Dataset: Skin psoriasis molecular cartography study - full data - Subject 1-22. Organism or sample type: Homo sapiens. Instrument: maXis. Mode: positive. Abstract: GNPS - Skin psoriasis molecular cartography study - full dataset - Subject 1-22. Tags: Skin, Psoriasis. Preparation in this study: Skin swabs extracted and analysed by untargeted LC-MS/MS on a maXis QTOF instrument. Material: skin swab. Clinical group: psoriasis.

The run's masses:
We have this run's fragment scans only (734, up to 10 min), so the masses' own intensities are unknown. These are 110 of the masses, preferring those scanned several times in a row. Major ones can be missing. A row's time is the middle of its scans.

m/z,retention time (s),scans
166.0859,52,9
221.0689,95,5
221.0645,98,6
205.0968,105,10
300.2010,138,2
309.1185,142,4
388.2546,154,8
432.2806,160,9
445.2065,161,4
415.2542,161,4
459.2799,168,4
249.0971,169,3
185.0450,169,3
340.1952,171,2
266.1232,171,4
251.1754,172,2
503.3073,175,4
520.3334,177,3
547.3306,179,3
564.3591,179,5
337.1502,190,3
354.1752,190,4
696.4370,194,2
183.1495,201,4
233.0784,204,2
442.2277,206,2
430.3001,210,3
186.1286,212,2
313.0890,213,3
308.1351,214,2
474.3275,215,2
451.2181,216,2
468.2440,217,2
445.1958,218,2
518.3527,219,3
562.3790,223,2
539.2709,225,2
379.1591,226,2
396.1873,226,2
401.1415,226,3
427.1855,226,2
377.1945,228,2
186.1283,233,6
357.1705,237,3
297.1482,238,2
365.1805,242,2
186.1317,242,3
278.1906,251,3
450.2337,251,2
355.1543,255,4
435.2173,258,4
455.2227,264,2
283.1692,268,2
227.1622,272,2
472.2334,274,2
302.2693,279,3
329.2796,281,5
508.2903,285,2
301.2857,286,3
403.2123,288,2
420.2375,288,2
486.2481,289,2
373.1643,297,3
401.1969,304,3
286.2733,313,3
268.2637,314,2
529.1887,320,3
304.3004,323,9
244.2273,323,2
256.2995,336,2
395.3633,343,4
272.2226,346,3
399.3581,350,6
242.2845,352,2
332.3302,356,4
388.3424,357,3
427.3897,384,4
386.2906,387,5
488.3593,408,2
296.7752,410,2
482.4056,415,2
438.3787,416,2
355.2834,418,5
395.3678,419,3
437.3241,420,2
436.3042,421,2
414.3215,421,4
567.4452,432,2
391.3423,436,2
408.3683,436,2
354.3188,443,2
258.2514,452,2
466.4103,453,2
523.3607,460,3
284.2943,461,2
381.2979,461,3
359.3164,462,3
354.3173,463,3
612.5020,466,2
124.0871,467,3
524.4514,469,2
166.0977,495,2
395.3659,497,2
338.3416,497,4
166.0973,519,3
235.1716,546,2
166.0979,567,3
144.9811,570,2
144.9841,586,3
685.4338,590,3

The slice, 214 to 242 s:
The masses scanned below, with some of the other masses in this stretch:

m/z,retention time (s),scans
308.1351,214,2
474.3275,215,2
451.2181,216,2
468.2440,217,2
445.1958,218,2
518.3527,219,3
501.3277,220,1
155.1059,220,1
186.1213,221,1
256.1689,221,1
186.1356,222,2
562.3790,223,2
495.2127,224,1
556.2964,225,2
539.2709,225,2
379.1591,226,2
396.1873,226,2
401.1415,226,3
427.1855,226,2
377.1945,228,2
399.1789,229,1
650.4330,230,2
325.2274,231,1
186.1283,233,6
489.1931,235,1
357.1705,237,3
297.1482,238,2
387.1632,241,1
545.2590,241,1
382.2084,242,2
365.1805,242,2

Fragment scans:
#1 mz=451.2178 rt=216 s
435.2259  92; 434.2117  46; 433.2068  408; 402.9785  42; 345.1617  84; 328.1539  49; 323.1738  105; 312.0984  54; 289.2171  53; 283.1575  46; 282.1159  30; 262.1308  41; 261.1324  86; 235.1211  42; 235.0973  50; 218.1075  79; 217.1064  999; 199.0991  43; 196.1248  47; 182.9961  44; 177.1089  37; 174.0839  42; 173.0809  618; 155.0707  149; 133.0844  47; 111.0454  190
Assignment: Likely formula C20H34O11 ([M+H]+, ion C20H35O11+).
Chance of each structure for C20H34O11 [M+H]+:
- O=C(O)CCCCC(=O)OCCOCCOC(=O)CCCCC(=O)OCCOCCO (in silico) 6%
- O=C(CCCCC(=O)OCCOCCOC(=O)CCCCC(=O)OCCO)OCCO (in silico) 4%
- other 90%
Fragment ions:
- m/z 433.2068 C20H33O10+ (H2O lost)
- m/z 261.1324 C12H21O6+
- m/z 235.0973 C13H15O4+
- m/z 217.1064 C10H17O5+
- m/z 173.0809 C8H13O4+
- m/z 155.0707 C8H11O3+

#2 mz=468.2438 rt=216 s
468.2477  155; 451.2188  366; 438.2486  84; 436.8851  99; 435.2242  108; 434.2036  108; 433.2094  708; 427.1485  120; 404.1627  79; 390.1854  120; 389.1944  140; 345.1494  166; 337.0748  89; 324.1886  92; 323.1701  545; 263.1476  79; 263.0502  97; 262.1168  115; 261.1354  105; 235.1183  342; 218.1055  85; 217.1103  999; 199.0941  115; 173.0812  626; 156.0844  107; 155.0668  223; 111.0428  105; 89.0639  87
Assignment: Comes out with scan 1, and together they fit one molecule, C20H34O11, as [M+H]+ there and [M+NH4]+ here. That would make the ion C20H38NO11+.
Fragment ions:
- m/z 468.2477 precursor
- m/z 451.2188 C20H35O11+ (NH3 lost)
- m/z 434.2036 C19H32NO10+
- m/z 433.2094 C20H33O10+ (H2O + NH3 lost)
- m/z 323.1701 C14H27O8+
- m/z 263.1476 C12H23O6+
- m/z 261.1354 C12H21O6+
- m/z 235.1183 C10H19O6+
- m/z 217.1103 C13H15NO2+•
- m/z 173.0812 C8H13O4+
- m/z 111.0428 C6H7O2+

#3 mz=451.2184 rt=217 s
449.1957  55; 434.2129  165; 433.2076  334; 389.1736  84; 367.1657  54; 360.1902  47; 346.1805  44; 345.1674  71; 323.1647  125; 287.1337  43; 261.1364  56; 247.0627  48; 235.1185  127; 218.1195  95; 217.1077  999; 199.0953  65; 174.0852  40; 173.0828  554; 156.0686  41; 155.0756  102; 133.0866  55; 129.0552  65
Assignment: Likely formula C20H34O11 ([M+H]+, ion C20H35O11+). A better scan would help confirm this.
Chance of each structure for C20H34O11 [M+H]+:
- O=C(O)CCCCC(=O)OCCOCCOC(=O)CCCCC(=O)OCCOCCO (in silico) 6%
- O=C(CCCCC(=O)OCCOCCOC(=O)CCCCC(=O)OCCO)OCCO (in silico) 5%
- other 89%
Fragment ions:
- m/z 433.2076 C20H33O10+ (H2O lost)
- m/z 287.1337 C10H23O9+
- m/z 235.1185 C10H19O6+
- m/z 217.1077 C10H17O5+
- m/z 199.0953 C10H15O4+
- m/z 133.0866 C6H13O3+
- m/z 129.0552 C6H9O3+

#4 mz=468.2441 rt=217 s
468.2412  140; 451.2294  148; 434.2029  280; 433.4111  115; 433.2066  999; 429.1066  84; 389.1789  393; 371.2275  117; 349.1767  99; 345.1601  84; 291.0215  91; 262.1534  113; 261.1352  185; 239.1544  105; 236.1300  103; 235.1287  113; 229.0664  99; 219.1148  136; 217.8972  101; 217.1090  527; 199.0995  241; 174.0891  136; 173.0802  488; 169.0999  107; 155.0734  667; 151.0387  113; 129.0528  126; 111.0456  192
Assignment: Elutes with scan 1, and together they fit one molecule, C20H34O11, as [M+H]+ there and [M+NH4]+ here. So this ion is probably C20H38NO11+.
Fragment ions:
- m/z 468.2412 precursor
- m/z 434.2029 C19H32NO10+
- m/z 433.2066 C20H33O10+ (H2O + NH3 lost)
- m/z 389.1789 C18H29O9+
- m/z 371.2275 C16H35O9+ (C4H3NO2 lost)
- m/z 261.1352 C12H21O6+
- m/z 236.1300 C13H18NO3+
- m/z 229.0664 C17H9O+
- m/z 217.1090 C13H15NO2+•
- m/z 199.0995 C13H13NO+•
- m/z 173.0802 C8H13O4+
- m/z 169.0999 C13H13+
- m/z 155.0734 C11H9N+•
- m/z 151.0387 C8H7O3+

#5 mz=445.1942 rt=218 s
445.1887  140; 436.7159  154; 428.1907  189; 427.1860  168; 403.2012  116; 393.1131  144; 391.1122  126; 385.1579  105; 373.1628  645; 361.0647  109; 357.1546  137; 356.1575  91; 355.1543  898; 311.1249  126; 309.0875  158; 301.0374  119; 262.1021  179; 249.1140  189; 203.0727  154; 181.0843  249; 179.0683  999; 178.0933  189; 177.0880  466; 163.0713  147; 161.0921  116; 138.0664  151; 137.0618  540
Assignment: Tentative composition C23H29N2O7+. A better scan would help confirm this.

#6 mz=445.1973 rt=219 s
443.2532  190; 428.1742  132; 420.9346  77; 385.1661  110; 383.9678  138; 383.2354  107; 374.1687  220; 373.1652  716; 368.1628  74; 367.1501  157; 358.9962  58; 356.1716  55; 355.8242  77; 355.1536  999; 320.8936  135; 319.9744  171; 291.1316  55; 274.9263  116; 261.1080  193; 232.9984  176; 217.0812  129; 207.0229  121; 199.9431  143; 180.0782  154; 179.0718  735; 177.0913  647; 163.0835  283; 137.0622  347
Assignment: Tentative composition C23H29N2O7+. A better scan would help confirm this.
Fragment ions:
- m/z 385.1661 C22H25O6+ (CH4N2O lost)
- m/z 373.1652 C21H25O6+ (C2H4N2O lost)
- m/z 367.1501 C17H23N2O7+ (C6H6 lost)
- m/z 356.1716 C17H26NO7+ (C6H3N lost)
- m/z 355.1536 C21H23O5+ (C2H6N2O2 lost)
- m/z 261.1080 C10H17N2O6+
- m/z 217.0812 C8H13N2O5+
- m/z 180.0782 C10H12O3+•
- m/z 179.0718 C13H9N+•
- m/z 177.0913 C11H13O2+

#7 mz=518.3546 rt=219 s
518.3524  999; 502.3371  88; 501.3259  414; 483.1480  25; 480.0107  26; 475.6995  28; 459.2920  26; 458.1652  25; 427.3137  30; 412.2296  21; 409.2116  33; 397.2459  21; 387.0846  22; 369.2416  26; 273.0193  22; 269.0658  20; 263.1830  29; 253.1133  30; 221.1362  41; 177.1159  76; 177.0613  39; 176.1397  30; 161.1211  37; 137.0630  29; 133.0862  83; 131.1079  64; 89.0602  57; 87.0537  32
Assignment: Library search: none. No formula scored well. Precursor loses NH3 to 501.3259. Fragments with one fitting formula: 131.1079 C7H15O2+, 89.0602 C4H9O2+.

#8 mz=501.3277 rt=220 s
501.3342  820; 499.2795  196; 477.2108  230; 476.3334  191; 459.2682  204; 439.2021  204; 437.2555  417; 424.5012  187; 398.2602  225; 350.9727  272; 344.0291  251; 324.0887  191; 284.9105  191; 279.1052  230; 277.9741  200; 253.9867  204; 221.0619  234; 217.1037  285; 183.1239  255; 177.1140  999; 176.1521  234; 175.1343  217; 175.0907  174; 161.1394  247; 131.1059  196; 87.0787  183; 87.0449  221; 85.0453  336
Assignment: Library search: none. No formula scored well. Fragments with one fitting formula: 161.1394 C6H17N4O+, 87.0449 C4H7O2+.

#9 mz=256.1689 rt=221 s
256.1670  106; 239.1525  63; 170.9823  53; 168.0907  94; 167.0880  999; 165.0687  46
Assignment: Ion formula C17H22NO+; adduct and structure open. A better scan would help confirm this. Some main peaks are unassigned, so the spectrum may be mixed.

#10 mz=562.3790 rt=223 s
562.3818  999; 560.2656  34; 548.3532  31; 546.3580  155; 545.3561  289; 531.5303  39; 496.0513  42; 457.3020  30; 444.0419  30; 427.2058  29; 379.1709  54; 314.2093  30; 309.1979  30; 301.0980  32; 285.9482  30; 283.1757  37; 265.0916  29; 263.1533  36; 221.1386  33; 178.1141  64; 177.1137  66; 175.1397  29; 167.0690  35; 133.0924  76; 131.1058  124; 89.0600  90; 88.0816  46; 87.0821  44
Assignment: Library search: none. No formula scored well. Precursor loses NH3 to 545.3561. Fragments with one fitting formula: 89.0600 C4H9O2+. Possible markers: 89.0600 (polyethylene glycol unit).

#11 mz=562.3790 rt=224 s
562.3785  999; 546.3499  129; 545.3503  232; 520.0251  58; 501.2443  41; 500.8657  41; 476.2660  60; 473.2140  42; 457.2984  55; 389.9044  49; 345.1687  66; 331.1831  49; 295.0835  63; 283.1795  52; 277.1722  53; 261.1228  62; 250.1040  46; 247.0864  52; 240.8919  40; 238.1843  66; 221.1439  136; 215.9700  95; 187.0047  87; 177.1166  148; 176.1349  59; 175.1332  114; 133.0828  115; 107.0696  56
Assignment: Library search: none. No formula scored well. Precursor loses NH3 to 545.3503. Fragments with one fitting formula: 107.0696 C4H11O3+.

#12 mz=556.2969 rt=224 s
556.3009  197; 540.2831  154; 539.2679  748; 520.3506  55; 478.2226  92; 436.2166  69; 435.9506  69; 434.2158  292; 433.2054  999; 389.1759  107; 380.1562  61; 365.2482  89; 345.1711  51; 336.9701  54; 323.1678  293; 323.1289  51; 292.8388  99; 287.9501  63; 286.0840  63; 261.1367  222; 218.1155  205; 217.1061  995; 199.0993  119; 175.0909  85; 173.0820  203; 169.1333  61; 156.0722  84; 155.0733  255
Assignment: Ion formula C24H46NO13+; adduct and structure open.
Fragment ions:
- m/z 556.3009 precursor
- m/z 539.2679 C24H43O13+ (NH3 lost)
- m/z 436.2166 C19H34NO10+
- m/z 434.2158 C20H34O10+•
- m/z 380.1562 C15H26NO10+
- m/z 323.1678 C14H27O8+
- m/z 261.1367 C15H19NO3+•
- m/z 217.1061 C10H17O5+
- m/z 199.0993 C13H13NO+•
- m/z 173.0820 C8H13O4+
- m/z 155.0733 C11H9N+•

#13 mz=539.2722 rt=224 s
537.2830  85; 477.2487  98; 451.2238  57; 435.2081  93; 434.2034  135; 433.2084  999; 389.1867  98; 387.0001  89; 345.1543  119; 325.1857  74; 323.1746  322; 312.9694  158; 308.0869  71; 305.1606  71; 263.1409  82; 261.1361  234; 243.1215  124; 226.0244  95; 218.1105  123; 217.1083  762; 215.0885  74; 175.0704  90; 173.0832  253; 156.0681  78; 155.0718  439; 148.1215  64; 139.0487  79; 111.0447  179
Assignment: Likely formula C24H42O13 ([M+H]+, ion C24H43O13+). A better scan would help confirm this.
Fragment ions:
- m/z 435.2081 C16H35O13+
- m/z 433.2084 C20H33O10+
- m/z 345.1543 C16H25O8+
- m/z 325.1857 C14H29O8+
- m/z 305.1606 C14H25O7+
- m/z 243.1215 C12H19O5+
- m/z 217.1083 C10H17O5+
- m/z 111.0447 C6H7O2+

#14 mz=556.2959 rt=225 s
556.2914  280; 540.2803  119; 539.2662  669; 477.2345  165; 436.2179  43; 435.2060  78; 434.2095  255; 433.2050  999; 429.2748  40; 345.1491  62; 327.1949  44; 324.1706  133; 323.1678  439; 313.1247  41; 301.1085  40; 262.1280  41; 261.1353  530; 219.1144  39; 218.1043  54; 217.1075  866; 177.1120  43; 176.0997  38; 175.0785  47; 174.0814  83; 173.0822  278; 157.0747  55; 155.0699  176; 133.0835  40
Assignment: Comes out with scan 13, and the two masses fit one molecule, C24H42O13, as [M+H]+ there and [M+NH4]+ here. That would make the ion C24H46NO13+.
Fragment ions:
- m/z 556.2914 precursor
- m/z 539.2662 C24H43O13+ (NH3 lost)
- m/z 477.2345 C22H37O11+
- m/z 436.2179 C19H34NO10+
- m/z 435.2060 C16H35O13+
- m/z 323.1678 C14H27O8+
- m/z 262.1280 C11H20NO6+
- m/z 217.1075 C10H17O5+
- m/z 177.1120 C8H17O4+
- m/z 173.0822 C8H13O4+
- m/z 155.0699 C8H11O3+

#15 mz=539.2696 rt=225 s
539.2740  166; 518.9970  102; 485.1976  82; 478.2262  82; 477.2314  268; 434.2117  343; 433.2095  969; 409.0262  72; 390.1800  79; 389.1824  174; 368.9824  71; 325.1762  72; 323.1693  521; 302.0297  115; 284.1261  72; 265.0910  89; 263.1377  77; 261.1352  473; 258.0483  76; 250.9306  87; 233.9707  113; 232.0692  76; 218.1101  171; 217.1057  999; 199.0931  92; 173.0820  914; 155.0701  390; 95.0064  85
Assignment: Tentative composition C24H43O13+.
Chance of each structure for C24H42O13 [M+H]+:
- O=C(O)CCCCC(=O)OCCOCCOCCOCCOCCOCCOC(=O)CCCCC(=O)O 14%
- other 86%
Fragment ions:
- m/z 539.2740 precursor
- m/z 477.2314 C22H37O11+ (C2H6O2 lost)
- m/z 433.2095 C20H33O10+
- m/z 389.1824 C18H29O9+
- m/z 323.1693 C14H27O8+
- m/z 265.0910 C10H17O8+
- m/z 261.1352 C12H21O6+
- m/z 217.1057 C10H17O5+
- m/z 173.0820 C8H13O4+
- m/z 155.0701 C8H11O3+

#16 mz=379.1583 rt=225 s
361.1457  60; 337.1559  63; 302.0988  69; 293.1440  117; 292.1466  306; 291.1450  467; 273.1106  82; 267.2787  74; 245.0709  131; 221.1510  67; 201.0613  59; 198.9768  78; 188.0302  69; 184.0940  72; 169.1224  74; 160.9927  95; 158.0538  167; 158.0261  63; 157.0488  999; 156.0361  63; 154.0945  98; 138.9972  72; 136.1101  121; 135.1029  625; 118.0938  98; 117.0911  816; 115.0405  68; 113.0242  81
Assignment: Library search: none. No formula scored well. Fragments with one fitting formula: 113.0242 C5H5O3+.

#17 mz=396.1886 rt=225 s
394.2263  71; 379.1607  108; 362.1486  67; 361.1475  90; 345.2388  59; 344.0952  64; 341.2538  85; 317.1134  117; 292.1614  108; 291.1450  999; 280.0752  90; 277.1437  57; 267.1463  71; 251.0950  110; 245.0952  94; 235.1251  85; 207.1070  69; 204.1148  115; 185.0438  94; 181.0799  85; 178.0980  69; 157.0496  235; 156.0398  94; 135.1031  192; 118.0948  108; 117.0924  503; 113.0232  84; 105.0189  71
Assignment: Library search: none. No formula scored well. Precursor loses NH3 to 379.1607. Fragments with one fitting formula: 113.0232 C5H5O3+, 105.0189 C3H5O4+.

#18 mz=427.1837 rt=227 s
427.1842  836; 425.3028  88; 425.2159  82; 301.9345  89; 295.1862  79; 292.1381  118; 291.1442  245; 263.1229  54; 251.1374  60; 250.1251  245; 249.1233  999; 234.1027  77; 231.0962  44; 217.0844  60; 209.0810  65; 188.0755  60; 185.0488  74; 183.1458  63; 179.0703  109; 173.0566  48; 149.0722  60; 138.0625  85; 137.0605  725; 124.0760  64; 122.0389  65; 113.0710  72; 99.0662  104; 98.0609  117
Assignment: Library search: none. No formula scored well. Fragments with one fitting formula: 113.0710 C5H9N2O+, 98.0609 C5H8NO+.

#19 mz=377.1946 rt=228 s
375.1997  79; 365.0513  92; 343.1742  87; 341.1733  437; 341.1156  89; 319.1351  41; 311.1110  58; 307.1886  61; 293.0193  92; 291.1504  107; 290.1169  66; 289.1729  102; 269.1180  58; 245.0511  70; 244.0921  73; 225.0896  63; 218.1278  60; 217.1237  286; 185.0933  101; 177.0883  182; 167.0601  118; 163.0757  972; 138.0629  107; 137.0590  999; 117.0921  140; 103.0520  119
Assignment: Likely formula C21H28O6 ([M+H]+, ion C21H29O6+).
Chance of each structure for C21H28O6 [M+H]+:
- Octahydrocurcumin, COc1cc(CCC(O)CC(O)CCc2ccc(O)c(OC)c2)ccc1O 15%
- COc1cc(CCC(O)CC(O)CCc2ccc(O)c(CO)c2)ccc1O 5%
- 2,3-bis[(4-hydroxy-3-methoxyphenyl)methyl]pentane-1,5-diol, COc1cc(CC(CO)C(CCO)Cc2ccc(O)c(OC)c2)ccc1O 5%
- other 75%
Fragment ions:
- m/z 341.1733 C21H25O4+ (2 H2O lost)
- m/z 307.1886 C18H27O4+ (C3H2O2 lost)
- m/z 217.1237 C14H17O2+
- m/z 163.0757 C10H11O2+
- m/z 137.0590 C8H9O2+
- m/z 117.0921 C6H13O2+

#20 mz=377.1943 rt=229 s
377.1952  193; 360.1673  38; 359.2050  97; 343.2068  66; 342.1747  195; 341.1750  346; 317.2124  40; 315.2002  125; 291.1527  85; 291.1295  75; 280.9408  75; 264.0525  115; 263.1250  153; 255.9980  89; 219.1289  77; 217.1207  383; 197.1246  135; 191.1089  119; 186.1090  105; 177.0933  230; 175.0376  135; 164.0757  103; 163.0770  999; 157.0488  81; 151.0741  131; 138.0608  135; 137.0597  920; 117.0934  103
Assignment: Likely formula C21H28O6 ([M+H]+, ion C21H29O6+).

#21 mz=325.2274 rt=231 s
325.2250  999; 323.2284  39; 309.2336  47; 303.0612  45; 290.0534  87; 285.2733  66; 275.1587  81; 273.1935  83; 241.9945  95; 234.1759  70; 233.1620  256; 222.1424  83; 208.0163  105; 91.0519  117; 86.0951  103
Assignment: Ion formula C21H29N2O+; adduct and structure open.

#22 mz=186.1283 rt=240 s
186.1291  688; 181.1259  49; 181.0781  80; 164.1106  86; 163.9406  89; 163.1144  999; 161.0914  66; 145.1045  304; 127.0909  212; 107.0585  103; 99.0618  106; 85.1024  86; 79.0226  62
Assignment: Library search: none. No formula scored well. Fragments with one fitting formula: 85.1024 C6H13+.

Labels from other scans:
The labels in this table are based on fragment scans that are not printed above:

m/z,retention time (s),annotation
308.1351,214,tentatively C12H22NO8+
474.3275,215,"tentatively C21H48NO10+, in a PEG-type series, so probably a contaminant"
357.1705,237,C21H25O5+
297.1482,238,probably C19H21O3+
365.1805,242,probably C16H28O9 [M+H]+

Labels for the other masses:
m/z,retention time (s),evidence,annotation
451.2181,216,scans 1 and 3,probably C20H34O11 [M+H]+
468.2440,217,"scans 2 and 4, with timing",probably [M+NH4]+ of the molecule that gives 451.2181 (C20H34O11)
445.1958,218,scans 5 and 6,tentatively C23H29N2O7+
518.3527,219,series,"probably an ethoxylated polymer, in a series with steps of C2H4O"
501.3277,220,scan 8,unknown
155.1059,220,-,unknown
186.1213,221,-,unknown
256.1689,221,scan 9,probably C17H22NO+ (the spectrum may be mixed)
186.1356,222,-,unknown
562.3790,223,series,"probably an ethoxylated polymer, in a series with steps of C2H4O"
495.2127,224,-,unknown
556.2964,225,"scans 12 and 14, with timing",probably [M+NH4]+ of the molecule that gives 539.2709 (C24H42O13)
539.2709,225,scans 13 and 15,probably C24H42O13 [M+H]+
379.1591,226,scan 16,unknown
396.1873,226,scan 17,unknown
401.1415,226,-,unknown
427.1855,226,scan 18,unknown
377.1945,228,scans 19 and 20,probably C21H28O6 [M+H]+
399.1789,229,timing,probably [M+Na]+ of the molecule that gives 377.1945 (C21H28O6)
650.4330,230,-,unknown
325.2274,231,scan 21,probably C21H29N2O+
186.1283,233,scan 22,unknown
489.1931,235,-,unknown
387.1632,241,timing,probably [M+Na]+ of the molecule that gives 365.1805 (C16H28O9)
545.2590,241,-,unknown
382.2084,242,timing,probably [M+NH4]+ of the molecule that gives 365.1805 (C16H28O9)

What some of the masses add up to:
- At 216 s, 2 masses probably come from one molecule, C20H34O11: 451.2181 [M+H]+ and 468.2440 [M+NH4]+.
- At 225 s, 2 masses probably come from one molecule, C24H42O13: 539.2709 [M+H]+ and 556.2964 [M+NH4]+.
- At 228 s, 2 masses probably come from one molecule, C21H28O6: 377.1945 [M+H]+ and 399.1789 [M+Na]+.
- At 242 s, 3 masses probably come from one molecule, C16H28O9: 365.1805 [M+H]+, 387.1632 [M+Na]+ and 382.2084 [M+NH4]+.